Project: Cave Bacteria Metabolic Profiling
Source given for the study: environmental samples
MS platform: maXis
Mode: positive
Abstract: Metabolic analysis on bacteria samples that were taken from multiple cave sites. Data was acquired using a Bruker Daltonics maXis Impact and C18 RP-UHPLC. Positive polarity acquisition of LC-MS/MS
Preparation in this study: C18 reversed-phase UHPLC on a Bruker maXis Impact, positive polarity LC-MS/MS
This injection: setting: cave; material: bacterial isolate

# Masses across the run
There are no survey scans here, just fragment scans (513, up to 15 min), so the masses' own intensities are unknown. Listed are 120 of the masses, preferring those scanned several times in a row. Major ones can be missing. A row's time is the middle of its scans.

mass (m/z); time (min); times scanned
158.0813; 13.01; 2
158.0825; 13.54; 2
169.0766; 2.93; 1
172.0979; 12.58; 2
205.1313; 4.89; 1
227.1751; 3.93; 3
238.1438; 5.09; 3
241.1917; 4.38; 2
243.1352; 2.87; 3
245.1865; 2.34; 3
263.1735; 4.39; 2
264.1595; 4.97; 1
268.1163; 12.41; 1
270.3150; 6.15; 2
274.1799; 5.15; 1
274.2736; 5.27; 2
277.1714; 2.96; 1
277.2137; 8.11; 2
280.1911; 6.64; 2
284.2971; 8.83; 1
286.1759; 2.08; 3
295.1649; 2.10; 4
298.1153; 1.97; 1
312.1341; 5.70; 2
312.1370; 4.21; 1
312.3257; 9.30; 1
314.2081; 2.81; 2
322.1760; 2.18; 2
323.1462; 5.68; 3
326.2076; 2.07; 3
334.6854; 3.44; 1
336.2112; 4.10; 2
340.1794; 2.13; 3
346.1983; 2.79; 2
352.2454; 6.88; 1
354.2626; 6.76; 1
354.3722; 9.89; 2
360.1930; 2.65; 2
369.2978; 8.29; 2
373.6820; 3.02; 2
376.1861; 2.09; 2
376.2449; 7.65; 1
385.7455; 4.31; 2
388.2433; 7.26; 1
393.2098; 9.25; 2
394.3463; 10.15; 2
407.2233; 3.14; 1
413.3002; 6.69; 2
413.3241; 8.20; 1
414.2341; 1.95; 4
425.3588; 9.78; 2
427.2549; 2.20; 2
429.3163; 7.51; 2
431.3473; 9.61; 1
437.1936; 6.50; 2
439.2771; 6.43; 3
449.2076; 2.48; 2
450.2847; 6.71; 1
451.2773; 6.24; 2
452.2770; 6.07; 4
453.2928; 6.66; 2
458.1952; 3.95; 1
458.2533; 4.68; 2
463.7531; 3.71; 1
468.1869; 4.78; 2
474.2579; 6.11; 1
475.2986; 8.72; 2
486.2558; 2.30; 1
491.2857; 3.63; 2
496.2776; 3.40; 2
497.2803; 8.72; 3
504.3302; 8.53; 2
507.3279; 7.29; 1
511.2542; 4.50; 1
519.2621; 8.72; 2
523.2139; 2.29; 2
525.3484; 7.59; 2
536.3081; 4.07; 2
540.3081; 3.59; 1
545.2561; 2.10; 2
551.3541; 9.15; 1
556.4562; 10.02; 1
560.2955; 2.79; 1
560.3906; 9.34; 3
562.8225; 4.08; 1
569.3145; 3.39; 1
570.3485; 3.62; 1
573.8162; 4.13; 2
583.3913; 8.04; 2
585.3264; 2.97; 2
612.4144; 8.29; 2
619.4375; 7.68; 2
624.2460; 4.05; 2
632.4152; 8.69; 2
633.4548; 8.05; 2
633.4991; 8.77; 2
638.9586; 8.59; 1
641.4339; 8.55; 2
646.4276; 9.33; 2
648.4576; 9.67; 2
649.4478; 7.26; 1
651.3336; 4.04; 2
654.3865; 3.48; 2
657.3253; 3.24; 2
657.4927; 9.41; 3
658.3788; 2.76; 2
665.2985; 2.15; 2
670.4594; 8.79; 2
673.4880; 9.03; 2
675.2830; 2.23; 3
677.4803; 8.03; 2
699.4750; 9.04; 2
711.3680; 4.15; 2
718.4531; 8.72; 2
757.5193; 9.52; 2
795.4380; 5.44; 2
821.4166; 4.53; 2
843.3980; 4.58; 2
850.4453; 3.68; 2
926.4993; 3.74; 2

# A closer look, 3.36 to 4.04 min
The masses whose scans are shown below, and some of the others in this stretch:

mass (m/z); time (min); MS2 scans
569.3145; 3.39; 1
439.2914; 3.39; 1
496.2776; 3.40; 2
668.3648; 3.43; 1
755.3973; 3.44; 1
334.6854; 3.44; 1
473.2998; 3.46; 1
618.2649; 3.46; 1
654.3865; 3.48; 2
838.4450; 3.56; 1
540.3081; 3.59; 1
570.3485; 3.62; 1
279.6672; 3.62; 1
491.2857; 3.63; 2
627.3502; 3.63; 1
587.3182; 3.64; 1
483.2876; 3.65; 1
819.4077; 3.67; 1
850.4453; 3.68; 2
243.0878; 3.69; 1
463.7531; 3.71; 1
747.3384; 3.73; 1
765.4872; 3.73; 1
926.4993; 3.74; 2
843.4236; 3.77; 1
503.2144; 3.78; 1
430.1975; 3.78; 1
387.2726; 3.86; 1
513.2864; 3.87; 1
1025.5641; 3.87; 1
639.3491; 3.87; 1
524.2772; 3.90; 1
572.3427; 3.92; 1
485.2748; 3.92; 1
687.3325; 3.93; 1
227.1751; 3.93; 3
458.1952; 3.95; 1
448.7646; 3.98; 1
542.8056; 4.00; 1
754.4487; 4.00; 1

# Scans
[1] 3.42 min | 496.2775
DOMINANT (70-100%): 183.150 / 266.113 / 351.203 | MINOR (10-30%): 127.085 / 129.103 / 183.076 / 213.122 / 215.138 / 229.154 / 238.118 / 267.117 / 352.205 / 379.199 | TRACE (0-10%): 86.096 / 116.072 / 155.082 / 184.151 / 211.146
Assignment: Ion C23H38N5O7+, likely [M+H]+ of C23H37N5O7; structure open. Confidence 0.95. Likely class: Polypeptides.
Peak assignments:
  m/z 379.199 C18H27N4O5+
  m/z 351.203 C17H27N4O4+
  m/z 266.113 C12H16N3O4+
  m/z 238.118 C11H16N3O3+
  m/z 229.154 C11H21N2O3+
  m/z 213.122 C10H17N2O3+
  m/z 211.146 C11H19N2O2+
  m/z 183.150 C10H19N2O+
  m/z 183.076 C8H11N2O3+
  m/z 155.082 C7H11N2O2+
  m/z 129.103 C6H13N2O+
  m/z 116.072 C5H10NO2+
  m/z 86.096 C5H12N+
Candidates for C23H37N5O7 [M+H]+, with the chance of each:
  0.15 CCC(C)C(NC(=O)C1CCCN1C(=O)CNC(=O)C1CCC(=O)N1)C(=O)NC(C(=O)O)C(C)C (in silico)
  0.04 CC(C)CC(NC(=O)C1CCCN1C(=O)CNC(=O)C1CCC(=O)N1)C(=O)NC(C(=O)O)C(C)C (in silico)
  0.81 something else

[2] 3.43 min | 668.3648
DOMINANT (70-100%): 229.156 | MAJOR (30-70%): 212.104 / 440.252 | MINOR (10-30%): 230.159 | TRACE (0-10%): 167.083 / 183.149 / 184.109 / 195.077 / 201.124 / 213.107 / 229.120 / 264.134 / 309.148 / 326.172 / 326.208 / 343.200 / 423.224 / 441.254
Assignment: Ion C30H50N7O10+, likely [M+H]+ of C30H49N7O10; structure open. Confidence 1.00. Likely class: Peptidomimetics.
Peak assignments:
  m/z 229.156 C11H21N2O3+
  m/z 212.104 C9H14N3O3+
  m/z 201.124 C9H17N2O3+
  m/z 195.077 C9H11N2O3+
  m/z 167.083 C8H11N2O2+

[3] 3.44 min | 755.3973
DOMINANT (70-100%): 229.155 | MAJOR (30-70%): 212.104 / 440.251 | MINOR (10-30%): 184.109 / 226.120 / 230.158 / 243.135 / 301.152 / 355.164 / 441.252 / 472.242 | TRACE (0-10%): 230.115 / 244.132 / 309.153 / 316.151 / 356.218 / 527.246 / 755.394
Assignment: Ion C33H55N8O12+, likely [M+H]+ of C33H54N8O12; structure open. Confidence 0.95.
Peak assignments:
  m/z 755.394 C33H55N8O12+ precursor
  m/z 229.155 C11H21N2O3+
  m/z 226.120 C10H16N3O3+
  m/z 212.104 C9H14N3O3+
  m/z 184.109 C8H14N3O2+

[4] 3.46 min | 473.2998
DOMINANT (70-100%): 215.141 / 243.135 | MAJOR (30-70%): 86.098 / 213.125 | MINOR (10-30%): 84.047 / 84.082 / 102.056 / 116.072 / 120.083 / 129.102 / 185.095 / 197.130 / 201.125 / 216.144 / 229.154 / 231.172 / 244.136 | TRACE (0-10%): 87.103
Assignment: Ion C22H41N4O7+, likely [M+H]+ of C22H40N4O7; structure open. Confidence 0.94.
Peak assignments:
  m/z 243.135 C11H19N2O4+
  m/z 229.154 C11H21N2O3+
  m/z 201.125 C9H17N2O3+
  m/z 197.130 C10H17N2O2+
  m/z 129.102 C6H13N2O+
  m/z 120.083 C8H10N+
  m/z 116.072 C5H10NO2+
  m/z 102.056 C4H8NO2+
  m/z 86.098 C5H12N+
  m/z 84.082 C5H10N+

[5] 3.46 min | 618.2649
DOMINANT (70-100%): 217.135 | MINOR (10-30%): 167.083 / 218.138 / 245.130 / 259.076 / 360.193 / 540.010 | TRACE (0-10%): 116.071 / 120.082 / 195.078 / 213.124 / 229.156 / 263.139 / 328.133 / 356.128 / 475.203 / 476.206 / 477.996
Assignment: Ion C29H40N5O8S+, likely [M+H]+ of C29H39N5O8S; structure open. Confidence 0.97. Likely class: Polypeptides.
Peak assignments:
  m/z 263.139 C14H19N2O3+
  m/z 213.124 C10H17N2O3+
  m/z 120.082 C8H10N+
  m/z 116.071 C5H10NO2+
Candidates for C29H39N5O8S [M+H]+, with the chance of each:
  0.14 CS(=O)CCC(NC(=O)C1CCC(=O)N1)C(=O)N1CCCC1C(=O)NC(Cc1ccccc1)C(=O)N1CCCC1C(=O)O (in silico)
  0.86 something else

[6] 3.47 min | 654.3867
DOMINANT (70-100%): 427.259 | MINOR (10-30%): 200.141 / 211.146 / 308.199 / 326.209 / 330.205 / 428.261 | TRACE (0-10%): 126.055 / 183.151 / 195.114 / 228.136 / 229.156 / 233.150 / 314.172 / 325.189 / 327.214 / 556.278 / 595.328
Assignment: [M+H]+ of C30H51N7O9; a weak lead is CCC(C)C(NC(=O)C(N)CC(N)=O)C(=O)N1CCCC1C(=O)N1CCCC1C(=O)NC(CC(C)C)C(=O)NC(C(=O)O)C(C)O or something close to it. Confidence 0.52. Likely class: Polypeptides.
Peak assignments:
  m/z 595.328 C29H47N4O9+ loss of CH5N3
  m/z 556.278 C23H38N7O9+ loss of C7H14
  m/z 229.156 C11H21N2O3+
  m/z 228.136 C10H18N3O3+
  m/z 195.114 C10H15N2O2+
  m/z 183.151 C10H19N2O+
  m/z 126.055 C6H8NO2+
Candidates for C30H51N7O9 [M+H]+, with the chance of each:
  0.37 CCC(C)C(NC(=O)C(N)CC(N)=O)C(=O)N1CCCC1C(=O)N1CCCC1C(=O)NC(CC(C)C)C(=O)NC(C(=O)O)C(C)O
  0.06 CC(C)CC(NC(=O)C1CCCN1C(=O)C1CCCN1C(=O)C(CC(C)C)NC(=O)C(N)CC(N)=O)C(=O)NC(C(=O)O)C(C)O
  0.57 something else

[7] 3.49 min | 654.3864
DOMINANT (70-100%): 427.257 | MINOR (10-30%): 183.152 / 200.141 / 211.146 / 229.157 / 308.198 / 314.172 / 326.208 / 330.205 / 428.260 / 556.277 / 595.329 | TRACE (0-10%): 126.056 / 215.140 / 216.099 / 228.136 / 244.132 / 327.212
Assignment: Ion C30H52N7O9+, likely [M+H]+ of C30H51N7O9; structure open. Confidence 0.93. Likely class: Polypeptides.
Peak assignments:
  m/z 595.329 C29H47N4O9+ loss of CH5N3
  m/z 556.277 C23H38N7O9+ loss of C7H14
  m/z 215.140 C10H19N2O3+
  m/z 126.056 C6H8NO2+
Candidates for C30H51N7O9 [M+H]+, with the chance of each:
  0.18 CCC(C)C(NC(=O)C(N)CC(N)=O)C(=O)N1CCCC1C(=O)N1CCCC1C(=O)NC(CC(C)C)C(=O)NC(C(=O)O)C(C)O
  0.07 CC(C)CC(NC(=O)C1CCCN1C(=O)C1CCCN1C(=O)C(CC(C)C)NC(=O)C(N)CC(N)=O)C(=O)NC(C(=O)O)C(C)O
  0.03 CC(C)CC(N)C(=O)NC(CC(N)=O)C(=O)N1CCCC1C(=O)N1CCCC1C(=O)NC(CC(C)C)C(=O)NC(C(=O)O)C(C)O (in silico)
  0.72 something else

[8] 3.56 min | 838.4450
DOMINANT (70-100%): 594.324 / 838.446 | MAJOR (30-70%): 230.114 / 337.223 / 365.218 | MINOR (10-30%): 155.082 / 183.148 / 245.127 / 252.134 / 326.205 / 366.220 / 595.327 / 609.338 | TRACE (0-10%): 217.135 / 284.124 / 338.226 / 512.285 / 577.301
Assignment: [M+H]+ of C41H59N9O10; a weak lead is CCC(C)C(NC(=O)C1CCCN1C(=O)CNC(=O)C1CCCN1C(=O)C(Cc1ccccc1)NC(=O)C1CCCN1)C(=O)N1CCCC1C(=O)NC(CC(N)=O)C(=O)O or something close to it. Confidence 0.51. Likely class: Peptidomimetics.
Peak assignments:
  m/z 838.446 C41H60N9O10+ precursor
  m/z 217.135 C13H17N2O+
  m/z 183.148 C10H19N2O+
  m/z 155.082 C7H11N2O2+

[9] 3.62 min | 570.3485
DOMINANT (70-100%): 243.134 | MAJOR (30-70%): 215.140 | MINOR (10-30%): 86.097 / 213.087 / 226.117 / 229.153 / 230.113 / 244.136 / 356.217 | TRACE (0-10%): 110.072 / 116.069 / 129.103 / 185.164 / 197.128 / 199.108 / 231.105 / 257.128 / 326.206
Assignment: Ion C27H48N5O8+, likely [M+H]+ of C27H47N5O8; structure open. Confidence 0.95.
Peak assignments:
  m/z 257.128 C15H17N2O2+
  m/z 243.134 C11H19N2O4+
  m/z 230.113 C9H16N3O4+
  m/z 229.153 C11H21N2O3+
  m/z 215.140 C10H19N2O3+
  m/z 213.087 C9H13N2O4+
  m/z 199.108 C9H15N2O3+
  m/z 197.128 C10H17N2O2+
  m/z 185.164 C10H21N2O+
  m/z 129.103 C6H13N2O+
  m/z 110.072 C5H8N3+
  m/z 86.097 C5H12N+

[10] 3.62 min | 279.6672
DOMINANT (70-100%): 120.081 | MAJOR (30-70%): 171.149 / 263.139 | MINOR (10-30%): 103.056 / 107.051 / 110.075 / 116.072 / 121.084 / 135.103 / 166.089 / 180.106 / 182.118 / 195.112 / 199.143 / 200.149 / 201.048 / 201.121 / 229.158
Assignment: Unassigned.

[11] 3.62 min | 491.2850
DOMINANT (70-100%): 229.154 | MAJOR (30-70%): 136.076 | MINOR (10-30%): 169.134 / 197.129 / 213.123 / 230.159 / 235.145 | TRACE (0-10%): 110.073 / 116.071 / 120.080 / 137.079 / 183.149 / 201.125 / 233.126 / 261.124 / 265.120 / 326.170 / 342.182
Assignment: Ion C25H39N4O6+, likely [M+H]+ of C25H38N4O6; structure open. Confidence 0.91.
Peak assignments:
  m/z 326.170 C15H24N3O5+
  m/z 261.124 C14H17N2O3+
  m/z 235.145 C13H19N2O2+
  m/z 229.154 C11H21N2O3+
  m/z 213.123 C10H17N2O3+
  m/z 201.125 C9H17N2O3+
  m/z 197.129 C10H17N2O2+
  m/z 183.149 C10H19N2O+
  m/z 169.134 C9H17N2O+
  m/z 136.076 C8H10NO+
  m/z 120.080 C8H10N+
  m/z 116.071 C5H10NO2+
Candidates for C25H38N4O6 [M+H]+, with the chance of each:
  0.18 tyrosyl-l-valyl-l-prolyl-l-leucine, CC(C)CC(NC(=O)C1CCCN1C(=O)C(NC(=O)C(N)Cc1ccc(O)cc1)C(C)C)C(=O)O
  0.04 CCC(C)C(NC(=O)C1CCCN1C(=O)C(NC(=O)C(N)Cc1ccc(O)cc1)C(C)C)C(=O)O (in silico)
  0.03 CCC(C)C(NC(=O)C1CCCN1C(=O)C(Cc1ccc(O)cc1)NC(=O)C(N)C(C)C)C(=O)O (in silico)
  0.75 something else

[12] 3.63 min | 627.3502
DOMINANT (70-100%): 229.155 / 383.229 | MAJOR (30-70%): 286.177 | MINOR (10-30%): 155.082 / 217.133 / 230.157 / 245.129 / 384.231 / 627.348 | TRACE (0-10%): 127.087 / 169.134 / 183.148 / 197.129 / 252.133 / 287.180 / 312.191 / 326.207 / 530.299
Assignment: Ion C32H47N6O7+, likely [M+H]+ of C32H46N6O7; structure open. Confidence 0.95.
Peak assignments:
  m/z 627.348 C32H47N6O7+ precursor
  m/z 530.299 C27H40N5O6+ loss of C5H7NO
  m/z 286.177 C13H24N3O4+
  m/z 245.129 C14H17N2O2+
  m/z 229.155 C11H21N2O3+
  m/z 217.133 C13H17N2O+
  m/z 197.129 C10H17N2O2+
  m/z 183.148 C10H19N2O+
  m/z 169.134 C9H17N2O+
  m/z 155.082 C7H11N2O2+
  m/z 127.087 C6H11N2O+
Candidates for C32H46N6O7 [M+H]+, with the chance of each:
  0.20 Isoleucine, L-prolyl-phenylalanyl-prolylglycyl-prolyl-, CCC(C)C(NC(=O)C1CCCN1C(=O)CNC(=O)C1CCCN1C(=O)C(Cc1ccccc1)NC(=O)C1CCCN1)C(=O)O
  0.04 CC(C)CC(NC(=O)C1CCCN1C(=O)CNC(=O)C1CCCN1C(=O)C(N)Cc1ccccc1)C(=O)N1CCCC1C(=O)O (in silico)
  0.76 something else

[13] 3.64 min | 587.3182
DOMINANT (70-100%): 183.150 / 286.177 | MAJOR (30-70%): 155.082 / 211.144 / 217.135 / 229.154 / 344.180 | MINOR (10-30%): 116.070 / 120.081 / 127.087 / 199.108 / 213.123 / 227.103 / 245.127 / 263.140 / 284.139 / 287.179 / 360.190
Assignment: Ion C29H43N6O7+, likely [M+H]+ of C29H42N6O7; structure open. Confidence 0.95. Likely class: Polypeptides.
Peak assignments:
  m/z 344.180 C15H26N3O6+
  m/z 284.139 C16H18N3O2+
  m/z 263.140 C14H19N2O3+
  m/z 229.154 C11H21N2O3+
  m/z 217.135 C13H17N2O+
  m/z 213.123 C10H17N2O3+
  m/z 211.144 C11H19N2O2+
  m/z 199.108 C9H15N2O3+
  m/z 183.150 C10H19N2O+
  m/z 155.082 C7H11N2O2+
  m/z 127.087 C6H11N2O+
  m/z 120.081 C8H10N+
  m/z 116.070 C5H10NO2+
Candidates for C29H42N6O7 [M+H]+, with the chance of each:
  0.09 CC(C)CC(NC(=O)C1CCCN1C(=O)C(Cc1ccccc1)NC(=O)C1CCCN1C(=O)CN)C(=O)NCC(=O)O (in silico)
  0.03 CCC(C)C(NC(=O)C1CCCN1C(=O)C(Cc1ccccc1)NC(=O)C1CCCN1C(=O)CN)C(=O)NCC(=O)O (in silico)
  0.88 something else

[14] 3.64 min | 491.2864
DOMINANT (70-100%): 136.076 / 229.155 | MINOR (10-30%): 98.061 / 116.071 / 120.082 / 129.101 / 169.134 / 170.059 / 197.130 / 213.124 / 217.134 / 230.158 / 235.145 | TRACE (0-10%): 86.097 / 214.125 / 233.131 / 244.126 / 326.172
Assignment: Ion formula probably C25H39N4O6+. Confidence 0.58.
Peak assignments:
  m/z 235.145 C13H19N2O2+
  m/z 229.155 C11H21N2O3+
  m/z 217.134 C13H17N2O+
  m/z 213.124 C10H17N2O3+
  m/z 197.130 C10H17N2O2+
  m/z 170.059 C11H8NO+
  m/z 169.134 C9H17N2O+
  m/z 136.076 C8H10NO+
  m/z 129.101 C6H13N2O+
  m/z 120.082 C8H10N+
  m/z 116.071 C5H10NO2+
  m/z 98.061 C5H8NO+
  m/z 86.097 C5H12N+
Candidates for C25H38N4O6 [M+H]+, with the chance of each:
  0.20 tyrosyl-l-valyl-l-prolyl-l-leucine, CC(C)CC(NC(=O)C1CCCN1C(=O)C(NC(=O)C(N)Cc1ccc(O)cc1)C(C)C)C(=O)O
  0.03 CCC(C)C(NC(=O)C(Cc1ccc(O)cc1)NC(=O)C(NC(=O)C1CCCN1)C(C)C)C(=O)O
  0.77 something else

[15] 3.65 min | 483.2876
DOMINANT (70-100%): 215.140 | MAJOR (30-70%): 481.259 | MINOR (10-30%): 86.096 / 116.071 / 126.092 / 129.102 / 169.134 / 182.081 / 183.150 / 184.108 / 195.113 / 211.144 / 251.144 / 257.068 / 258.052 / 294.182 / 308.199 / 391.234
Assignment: Small ions: 116.071 C5H10NO2+, 86.096 C5H12N+. Possible markers: 86.096 (leucine or isoleucine immonium).

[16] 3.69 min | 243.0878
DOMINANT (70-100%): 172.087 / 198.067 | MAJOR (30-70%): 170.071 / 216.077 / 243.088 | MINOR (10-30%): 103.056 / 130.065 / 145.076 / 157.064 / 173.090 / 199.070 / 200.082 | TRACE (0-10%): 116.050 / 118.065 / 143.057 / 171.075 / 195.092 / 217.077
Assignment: Putatively lumichrome (C12H10N4O2, [M+H]+): Cc1cc2nc3[nH]c(=O)[nH]c(=O)c3nc2cc1C Stereochemistry is not determined.
Peak assignments:
  m/z 243.088 C12H11N4O2+ precursor
  m/z 216.077 C11H10N3O2+ loss of HCN
  m/z 200.082 C11H10N3O+ loss of HNCO
  m/z 198.067 C11H8N3O+ loss of CH3NO
  m/z 172.087 C10H10N3+ loss of C2HNO2
  m/z 170.071 C10H8N3+ loss of C2H3NO2
  m/z 145.076 C9H9N2+ loss of C3H2N2O2
  m/z 130.065 C9H8N+
  m/z 118.065 C8H8N+
  m/z 103.056 C8H7+

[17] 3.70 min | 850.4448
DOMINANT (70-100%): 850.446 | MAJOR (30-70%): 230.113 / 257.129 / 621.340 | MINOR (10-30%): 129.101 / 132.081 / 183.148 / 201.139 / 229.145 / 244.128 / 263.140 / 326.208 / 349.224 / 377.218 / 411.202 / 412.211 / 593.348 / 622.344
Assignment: No annotation.

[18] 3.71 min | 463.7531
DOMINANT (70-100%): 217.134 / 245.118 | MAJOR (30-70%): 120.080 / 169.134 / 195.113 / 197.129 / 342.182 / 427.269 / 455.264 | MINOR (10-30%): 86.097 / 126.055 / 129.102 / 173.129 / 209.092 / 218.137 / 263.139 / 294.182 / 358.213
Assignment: Small ions: 86.097 C5H12N+. Possible markers: 86.097 (leucine or isoleucine immonium).

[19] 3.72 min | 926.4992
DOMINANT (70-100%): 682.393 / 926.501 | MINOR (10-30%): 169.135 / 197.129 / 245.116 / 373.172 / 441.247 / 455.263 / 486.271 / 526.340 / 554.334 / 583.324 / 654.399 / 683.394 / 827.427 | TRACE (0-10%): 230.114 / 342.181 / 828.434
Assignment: Ion C45H68N9O12+, likely [M+H]+ of C45H67N9O12; structure open. Confidence 0.77.
Peak assignments:
  m/z 926.501 C45H68N9O12+ precursor
  m/z 197.129 C10H17N2O2+
  m/z 169.135 C9H17N2O+

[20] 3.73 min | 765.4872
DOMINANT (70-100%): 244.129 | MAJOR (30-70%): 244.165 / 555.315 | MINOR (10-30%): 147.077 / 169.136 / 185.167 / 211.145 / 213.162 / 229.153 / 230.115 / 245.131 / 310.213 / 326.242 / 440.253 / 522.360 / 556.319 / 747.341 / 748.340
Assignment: Ion C37H65N8O9+, likely [M+H]+ of C37H64N8O9; structure open. This scan alone may not settle the call. Confidence 0.71.
Peak assignments:
  m/z 555.315 C25H43N6O8+
  m/z 310.213 C16H28N3O3+
  m/z 244.165 C11H22N3O3+
  m/z 211.145 C11H19N2O2+
  m/z 185.167 C10H21N2O+
  m/z 169.136 C9H17N2O+
  m/z 147.077 C5H11N2O3+

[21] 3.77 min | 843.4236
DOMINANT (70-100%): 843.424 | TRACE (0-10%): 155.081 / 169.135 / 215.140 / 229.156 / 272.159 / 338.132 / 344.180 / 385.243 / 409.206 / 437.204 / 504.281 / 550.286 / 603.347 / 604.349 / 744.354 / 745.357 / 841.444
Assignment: Ion C38H60N8NaO12+, likely [M+Na]+ of C38H60N8O12; structure open. Another ion of the same compound would help confirm this. Confidence 0.71.
Peak assignments:
  m/z 843.424 C38H60N8NaO12+ precursor
  m/z 169.135 C9H17N2O+
  m/z 155.081 C7H11N2O2+

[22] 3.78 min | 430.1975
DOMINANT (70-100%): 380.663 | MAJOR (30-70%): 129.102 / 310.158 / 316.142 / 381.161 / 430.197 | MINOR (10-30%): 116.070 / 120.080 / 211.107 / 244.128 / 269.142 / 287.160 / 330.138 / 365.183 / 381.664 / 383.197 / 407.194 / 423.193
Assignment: Small ions: 116.070 C5H10NO2+.

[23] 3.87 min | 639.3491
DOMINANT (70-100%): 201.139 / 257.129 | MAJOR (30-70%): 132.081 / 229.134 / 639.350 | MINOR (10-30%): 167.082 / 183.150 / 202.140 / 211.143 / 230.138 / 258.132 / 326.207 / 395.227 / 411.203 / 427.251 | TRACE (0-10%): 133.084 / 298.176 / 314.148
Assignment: Ion C33H47N6O7+, likely [M+H]+ of C33H46N6O7; structure open. Confidence 0.79.
Peak assignments:
  m/z 639.350 C33H47N6O7+ precursor
  m/z 298.176 C14H24N3O4+
  m/z 257.129 C15H17N2O2+
  m/z 229.134 C14H17N2O+
  m/z 211.143 C11H19N2O2+
  m/z 201.139 C13H17N2+
  m/z 183.150 C10H19N2O+
  m/z 167.082 C8H11N2O2+
  m/z 132.081 C9H10N+

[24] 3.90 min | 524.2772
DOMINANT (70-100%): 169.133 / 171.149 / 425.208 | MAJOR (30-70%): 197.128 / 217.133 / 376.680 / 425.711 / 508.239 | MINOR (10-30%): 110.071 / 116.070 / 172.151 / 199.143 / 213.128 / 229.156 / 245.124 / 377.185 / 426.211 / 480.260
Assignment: Small ions: 116.070 C5H10NO2+.

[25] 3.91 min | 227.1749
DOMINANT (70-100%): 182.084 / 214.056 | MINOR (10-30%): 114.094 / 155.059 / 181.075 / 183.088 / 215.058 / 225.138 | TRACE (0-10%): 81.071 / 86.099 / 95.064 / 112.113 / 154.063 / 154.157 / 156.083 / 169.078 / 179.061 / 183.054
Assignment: Ion formula probably C12H23N2O2+. Much of the strong signal is not assigned to this ion.

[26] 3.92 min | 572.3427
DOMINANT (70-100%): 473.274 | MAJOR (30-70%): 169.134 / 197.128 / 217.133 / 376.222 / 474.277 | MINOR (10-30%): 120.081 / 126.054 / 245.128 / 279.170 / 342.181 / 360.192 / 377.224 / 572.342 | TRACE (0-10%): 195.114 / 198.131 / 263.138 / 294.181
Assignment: [M+H]+ of C30H45N5O6; a weak lead is CC(C)CC(NC(=O)C(Cc1ccccc1)NC(=O)C1CCCN1C(=O)C1CCCN1C(=O)C(N)C(C)C)C(=O)O or something close to it. Confidence 0.55. Likely class: Polypeptides.
Peak assignments:
  m/z 572.342 C30H46N5O6+ precursor
  m/z 473.274 C25H37N4O5+ loss of C5H9NO
  m/z 294.181 C15H24N3O3+
  m/z 279.170 C15H23N2O3+
  m/z 245.128 C14H17N2O2+
  m/z 217.133 C13H17N2O+
  m/z 197.128 C10H17N2O2+
  m/z 195.114 C10H15N2O2+
  m/z 169.134 C9H17N2O+
  m/z 126.054 C6H8NO2+
  m/z 120.081 C8H10N+

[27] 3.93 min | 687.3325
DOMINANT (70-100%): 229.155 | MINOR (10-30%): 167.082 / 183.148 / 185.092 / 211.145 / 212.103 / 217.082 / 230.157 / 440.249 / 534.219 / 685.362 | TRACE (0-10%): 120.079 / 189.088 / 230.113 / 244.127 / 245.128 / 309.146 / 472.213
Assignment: Unassigned.

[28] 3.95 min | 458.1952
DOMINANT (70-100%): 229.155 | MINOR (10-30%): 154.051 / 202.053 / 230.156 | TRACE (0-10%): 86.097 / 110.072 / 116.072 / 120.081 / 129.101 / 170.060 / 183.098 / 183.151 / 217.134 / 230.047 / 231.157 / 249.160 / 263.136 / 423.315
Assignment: Ion formula probably C20H32N3O7S+. Confidence 0.60.
Peak assignments:
  m/z 249.160 C14H21N2O2+
  m/z 229.155 C11H21N2O3+
  m/z 217.134 C13H17N2O+
  m/z 202.053 C8H12NO3S+
  m/z 183.151 C10H19N2O+
  m/z 154.051 C7H8NO3+
  m/z 129.101 C6H13N2O+
  m/z 120.081 C8H10N+
  m/z 116.072 C5H10NO2+
  m/z 86.097 C5H12N+

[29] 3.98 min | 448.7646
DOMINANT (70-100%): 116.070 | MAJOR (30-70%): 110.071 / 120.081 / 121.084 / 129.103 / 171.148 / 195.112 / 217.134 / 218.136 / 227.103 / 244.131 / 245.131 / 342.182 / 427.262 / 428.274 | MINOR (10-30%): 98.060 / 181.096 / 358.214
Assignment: Small ions: 116.070 C5H10NO2+.

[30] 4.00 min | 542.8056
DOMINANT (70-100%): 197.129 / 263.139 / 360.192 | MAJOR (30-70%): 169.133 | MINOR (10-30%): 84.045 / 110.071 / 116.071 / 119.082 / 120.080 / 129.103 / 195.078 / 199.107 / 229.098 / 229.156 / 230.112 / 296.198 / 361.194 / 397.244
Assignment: Small ions: 116.071 C5H10NO2+.

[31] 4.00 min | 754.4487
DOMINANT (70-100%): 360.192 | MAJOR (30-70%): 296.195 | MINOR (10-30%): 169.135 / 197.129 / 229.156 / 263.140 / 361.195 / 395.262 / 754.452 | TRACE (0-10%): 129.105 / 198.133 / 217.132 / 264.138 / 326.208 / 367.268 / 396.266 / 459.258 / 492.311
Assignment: Ion C39H60N7O8+, likely [M+H]+ of C39H59N7O8; structure open. Confidence 0.86. Likely class: Polypeptides.
Peak assignments:
  m/z 754.452 C39H60N7O8+ precursor
  m/z 264.138 C18H18NO+
  m/z 263.140 C14H19N2O3+
  m/z 229.156 C11H21N2O3+
  m/z 217.132 C13H17N2O+
  m/z 197.129 C10H17N2O2+
  m/z 169.135 C9H17N2O+
Candidates for C39H59N7O8 [M+H]+, with the chance of each:
  0.12 CC(C)C(N)C(=O)N1CCCC1C(=O)NC(C(=O)NC(C(=O)N1CCCC1C(=O)N1CCCC1C(=O)NC(Cc1ccccc1)C(=O)O)C(C)C)C(C)C (in silico)
  0.88 something else

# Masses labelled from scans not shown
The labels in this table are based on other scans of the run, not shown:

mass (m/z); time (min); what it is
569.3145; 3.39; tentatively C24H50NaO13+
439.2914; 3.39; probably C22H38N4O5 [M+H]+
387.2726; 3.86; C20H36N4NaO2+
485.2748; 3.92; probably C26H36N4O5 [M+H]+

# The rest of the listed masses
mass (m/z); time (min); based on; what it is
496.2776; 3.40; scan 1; probably C23H37N5O7 [M+H]+
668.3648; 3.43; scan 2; probably C30H49N7O10 [M+H]+
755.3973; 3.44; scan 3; probably C33H54N8O12 [M+H]+
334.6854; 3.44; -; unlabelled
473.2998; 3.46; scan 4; probably C22H40N4O7 [M+H]+
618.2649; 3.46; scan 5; probably C29H39N5O8S [M+H]+
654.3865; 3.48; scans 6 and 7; tentatively CCC(C)C(NC(=O)C(N)CC(N)=O)C(=O)N1CCCC1C(=O)N1CCCC1C(=O)NC(CC(C)C)C(=O)NC(C(=O)O)C(C)O or an isomer, C30H51N7O9 [M+H]+
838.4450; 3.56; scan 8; tentatively CCC(C)C(NC(=O)C1CCCN1C(=O)CNC(=O)C1CCCN1C(=O)C(Cc1ccccc1)NC(=O)C1CCCN1)C(=O)N1CCCC1C(=O)NC(CC(N)=O)C(=O)O or an isomer, C41H59N9O10 [M+H]+
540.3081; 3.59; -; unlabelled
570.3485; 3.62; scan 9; probably C27H47N5O8 [M+H]+
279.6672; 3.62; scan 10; unlabelled
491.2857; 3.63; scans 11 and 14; probably C25H38N4O6 [M+H]+
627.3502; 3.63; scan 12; probably C32H46N6O7 [M+H]+
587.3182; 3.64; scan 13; probably C29H42N6O7 [M+H]+
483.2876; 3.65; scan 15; unlabelled
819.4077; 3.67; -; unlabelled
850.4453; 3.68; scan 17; unlabelled
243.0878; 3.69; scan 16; putatively lumichrome, C12H10N4O2 [M+H]+
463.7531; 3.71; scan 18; unlabelled
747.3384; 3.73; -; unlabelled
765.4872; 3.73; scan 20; probably C37H64N8O9 [M+H]+
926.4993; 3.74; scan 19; probably C45H67N9O12 [M+H]+
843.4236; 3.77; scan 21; probably C38H60N8O12 [M+Na]+
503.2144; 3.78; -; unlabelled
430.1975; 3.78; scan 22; unlabelled
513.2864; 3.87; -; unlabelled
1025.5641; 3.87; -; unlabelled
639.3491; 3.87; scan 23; probably C33H46N6O7 [M+H]+
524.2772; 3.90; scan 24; unlabelled
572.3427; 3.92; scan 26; tentatively CC(C)CC(NC(=O)C(Cc1ccccc1)NC(=O)C1CCCN1C(=O)C1CCCN1C(=O)C(N)C(C)C)C(=O)O or an isomer, C30H45N5O6 [M+H]+
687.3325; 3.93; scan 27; unlabelled
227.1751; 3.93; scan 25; tentatively C12H23N2O2+ (the spectrum may be mixed)
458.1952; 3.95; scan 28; tentatively C20H32N3O7S+
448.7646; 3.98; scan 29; unlabelled
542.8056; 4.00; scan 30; unlabelled
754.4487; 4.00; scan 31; probably C39H59N7O8 [M+H]+